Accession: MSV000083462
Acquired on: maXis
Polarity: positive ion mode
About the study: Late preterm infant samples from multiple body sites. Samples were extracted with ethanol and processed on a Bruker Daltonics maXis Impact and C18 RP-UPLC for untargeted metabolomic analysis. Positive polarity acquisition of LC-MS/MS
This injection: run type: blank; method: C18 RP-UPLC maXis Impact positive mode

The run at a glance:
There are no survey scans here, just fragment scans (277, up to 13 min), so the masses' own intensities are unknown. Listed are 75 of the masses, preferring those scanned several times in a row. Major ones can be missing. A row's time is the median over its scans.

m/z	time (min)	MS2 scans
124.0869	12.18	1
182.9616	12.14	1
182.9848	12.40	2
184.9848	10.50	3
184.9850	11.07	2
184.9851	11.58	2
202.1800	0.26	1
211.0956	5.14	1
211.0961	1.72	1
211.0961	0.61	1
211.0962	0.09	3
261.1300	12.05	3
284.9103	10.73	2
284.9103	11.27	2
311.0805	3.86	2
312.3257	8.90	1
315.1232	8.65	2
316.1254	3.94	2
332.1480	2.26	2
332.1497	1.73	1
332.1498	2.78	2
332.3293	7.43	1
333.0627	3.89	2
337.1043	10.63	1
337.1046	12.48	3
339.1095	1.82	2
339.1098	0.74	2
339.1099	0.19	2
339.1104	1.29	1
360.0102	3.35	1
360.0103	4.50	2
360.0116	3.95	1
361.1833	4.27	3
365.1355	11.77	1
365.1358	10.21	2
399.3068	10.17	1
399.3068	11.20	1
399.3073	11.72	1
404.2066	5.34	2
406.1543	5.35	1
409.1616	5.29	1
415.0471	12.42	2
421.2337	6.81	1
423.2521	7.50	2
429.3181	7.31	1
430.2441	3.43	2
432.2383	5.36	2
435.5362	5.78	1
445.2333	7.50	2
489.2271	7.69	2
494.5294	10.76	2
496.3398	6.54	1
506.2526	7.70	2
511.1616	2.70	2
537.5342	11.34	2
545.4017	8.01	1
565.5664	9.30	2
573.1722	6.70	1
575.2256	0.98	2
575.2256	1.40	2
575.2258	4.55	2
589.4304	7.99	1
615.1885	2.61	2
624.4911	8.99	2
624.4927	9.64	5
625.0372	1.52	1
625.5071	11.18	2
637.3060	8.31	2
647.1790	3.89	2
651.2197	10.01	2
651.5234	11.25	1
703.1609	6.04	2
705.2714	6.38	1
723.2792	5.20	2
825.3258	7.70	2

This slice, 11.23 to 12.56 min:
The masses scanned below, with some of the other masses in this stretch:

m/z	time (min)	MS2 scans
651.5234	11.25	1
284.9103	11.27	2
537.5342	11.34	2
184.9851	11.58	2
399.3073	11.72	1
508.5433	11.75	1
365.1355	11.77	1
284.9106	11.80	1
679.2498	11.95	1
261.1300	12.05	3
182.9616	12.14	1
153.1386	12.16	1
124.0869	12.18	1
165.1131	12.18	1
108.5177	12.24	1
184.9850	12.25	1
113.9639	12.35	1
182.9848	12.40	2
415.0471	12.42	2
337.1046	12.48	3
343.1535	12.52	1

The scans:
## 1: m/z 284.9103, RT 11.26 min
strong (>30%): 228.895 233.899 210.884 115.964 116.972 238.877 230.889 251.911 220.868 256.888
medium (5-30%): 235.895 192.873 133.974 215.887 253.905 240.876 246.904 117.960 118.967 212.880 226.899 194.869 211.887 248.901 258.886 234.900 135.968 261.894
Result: Likely inorganic or metal-containing ion. (p = 0.80)

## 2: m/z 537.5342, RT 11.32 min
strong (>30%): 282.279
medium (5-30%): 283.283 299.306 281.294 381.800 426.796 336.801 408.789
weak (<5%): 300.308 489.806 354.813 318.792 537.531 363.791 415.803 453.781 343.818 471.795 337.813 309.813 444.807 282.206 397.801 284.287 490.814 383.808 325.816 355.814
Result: [M+H]+ of C34H68N2O2; a weak lead is N-[2-(hexadecanoylamino)ethyl]hexadecanamide, CCCCCCCCCCCCCCCC(=O)NCCNC(=O)CCCCCCCCCCCCCCC or something close to it. A better scan would help confirm this. (p = 0.53).
Peak assignments:
  537.531: C34H69N2O2+ precursor
  299.306: C18H39N2O+
  282.279: C18H36NO+
  281.294: C18H37N2+

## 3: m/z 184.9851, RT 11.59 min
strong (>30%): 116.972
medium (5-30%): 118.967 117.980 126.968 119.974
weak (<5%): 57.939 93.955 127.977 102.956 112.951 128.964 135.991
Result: Likely inorganic or metal-containing ion. (p = 0.80)

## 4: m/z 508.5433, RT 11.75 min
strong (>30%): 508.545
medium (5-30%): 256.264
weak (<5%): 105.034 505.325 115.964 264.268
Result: The ion is C34H70NO+. A better scan would help confirm this.

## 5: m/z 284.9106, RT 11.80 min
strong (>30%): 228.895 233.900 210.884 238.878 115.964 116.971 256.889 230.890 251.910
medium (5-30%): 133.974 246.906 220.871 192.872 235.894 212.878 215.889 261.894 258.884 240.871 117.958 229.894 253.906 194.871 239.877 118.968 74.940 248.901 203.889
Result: Likely inorganic or metal-containing ion. (p = 0.80)

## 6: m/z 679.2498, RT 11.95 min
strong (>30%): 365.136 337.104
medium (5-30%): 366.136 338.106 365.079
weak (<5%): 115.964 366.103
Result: Formula candidates: C33H40N2NaO12+, score 0.17.

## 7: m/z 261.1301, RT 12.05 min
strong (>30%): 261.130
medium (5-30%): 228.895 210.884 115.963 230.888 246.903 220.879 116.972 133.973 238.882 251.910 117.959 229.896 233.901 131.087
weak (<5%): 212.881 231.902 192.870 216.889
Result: Likely inorganic or metal-containing ion. (p = 0.80)

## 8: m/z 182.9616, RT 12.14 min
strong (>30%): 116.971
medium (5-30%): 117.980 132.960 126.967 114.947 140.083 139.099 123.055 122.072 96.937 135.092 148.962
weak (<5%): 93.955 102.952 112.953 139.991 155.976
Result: Likely inorganic or metal-containing ion. (p = 0.80)

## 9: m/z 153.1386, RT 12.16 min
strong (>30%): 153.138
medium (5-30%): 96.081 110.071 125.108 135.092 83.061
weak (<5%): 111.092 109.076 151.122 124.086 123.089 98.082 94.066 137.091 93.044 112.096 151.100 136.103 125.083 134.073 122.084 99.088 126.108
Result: The ion is C9H17N2+.

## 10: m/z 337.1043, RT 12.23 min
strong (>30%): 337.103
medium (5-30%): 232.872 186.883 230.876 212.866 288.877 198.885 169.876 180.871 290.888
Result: Ion formula probably C18H18NaO5+. A better scan would help confirm this.

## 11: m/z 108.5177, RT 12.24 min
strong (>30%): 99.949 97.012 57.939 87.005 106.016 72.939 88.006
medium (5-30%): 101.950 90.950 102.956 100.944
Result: Likely inorganic or metal-containing ion. A better scan would help confirm this. (p = 0.78)

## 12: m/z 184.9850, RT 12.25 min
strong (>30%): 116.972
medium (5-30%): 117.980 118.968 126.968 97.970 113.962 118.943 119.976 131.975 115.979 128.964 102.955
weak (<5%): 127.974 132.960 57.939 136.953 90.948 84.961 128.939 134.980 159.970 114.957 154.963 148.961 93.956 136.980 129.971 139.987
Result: Likely inorganic or metal-containing ion. (p = 0.80)

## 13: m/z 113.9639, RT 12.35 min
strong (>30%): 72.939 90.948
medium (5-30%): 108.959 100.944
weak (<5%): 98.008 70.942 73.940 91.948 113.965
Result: Likely inorganic or metal-containing ion. (p = 0.80)

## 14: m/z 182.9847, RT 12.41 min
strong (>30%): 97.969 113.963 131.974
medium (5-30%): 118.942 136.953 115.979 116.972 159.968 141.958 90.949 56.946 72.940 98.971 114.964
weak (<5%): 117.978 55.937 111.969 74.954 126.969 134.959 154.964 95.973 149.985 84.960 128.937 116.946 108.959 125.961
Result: Likely inorganic or metal-containing ion. (p = 0.80)

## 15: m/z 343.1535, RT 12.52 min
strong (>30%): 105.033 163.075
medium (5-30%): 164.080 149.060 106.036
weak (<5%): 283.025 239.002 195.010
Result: [M+H]+ of C20H22O5; best candidate, uncertain: Di(propylene glycol) dibenzoate, CC(COCC(C)OC(=O)c1ccccc1)OC(=O)c1ccccc1. (p = 0.60).
Candidates for C20H22O5 [M+H]+, with the chance of each:
  60% Di(propylene glycol) dibenzoate, CC(COCC(C)OC(=O)c1ccccc1)OC(=O)c1ccccc1
  11% 2-(2-benzoyloxypropoxy)propyl benzoate, CC(COC(=O)c1ccccc1)OCC(C)OC(=O)c1ccccc1
  10% 3-(3-benzoyloxypropoxy)propyl benzoate, O=C(OCCCOCCCOC(=O)c1ccccc1)c1ccccc1
  9% 2-(1-benzoyloxypropan-2-yloxy)propyl benzoate, CC(COC(=O)c1ccccc1)OC(C)COC(=O)c1ccccc1
  10% not listed
Peak assignments:
  163.075: C10H11O2+
  149.060: C9H9O2+
  105.033: C7H5O+

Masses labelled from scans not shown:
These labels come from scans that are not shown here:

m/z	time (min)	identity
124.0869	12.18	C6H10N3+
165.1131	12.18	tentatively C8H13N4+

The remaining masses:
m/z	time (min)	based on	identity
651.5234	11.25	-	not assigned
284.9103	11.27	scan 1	probably an inorganic or metal-containing ion
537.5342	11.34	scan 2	tentatively N-[2-(hexadecanoylamino)ethyl]hexadecanamide or an isomer, C34H68N2O2 [M+H]+, usually a lab contaminant
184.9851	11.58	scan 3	probably an inorganic or metal-containing ion
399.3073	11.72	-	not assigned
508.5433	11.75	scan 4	probably C34H70NO+
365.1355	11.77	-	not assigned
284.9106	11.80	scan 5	probably an inorganic or metal-containing ion
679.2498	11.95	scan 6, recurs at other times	not assigned (perhaps background, or a peak's tail)
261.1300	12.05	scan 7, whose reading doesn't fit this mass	not assigned
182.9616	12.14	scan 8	probably an inorganic or metal-containing ion
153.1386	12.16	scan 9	probably C9H17N2+
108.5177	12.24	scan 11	probably an inorganic or metal-containing ion
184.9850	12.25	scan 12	probably an inorganic or metal-containing ion
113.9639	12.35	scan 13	probably an inorganic or metal-containing ion
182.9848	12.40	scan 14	probably an inorganic or metal-containing ion
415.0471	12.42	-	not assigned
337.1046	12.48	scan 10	tentatively C18H18NaO5+
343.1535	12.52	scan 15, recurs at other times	tentatively Di(propylene glycol) dibenzoate, C20H22O5 [M+H]+, usually a lab contaminant (perhaps background, or a peak's tail)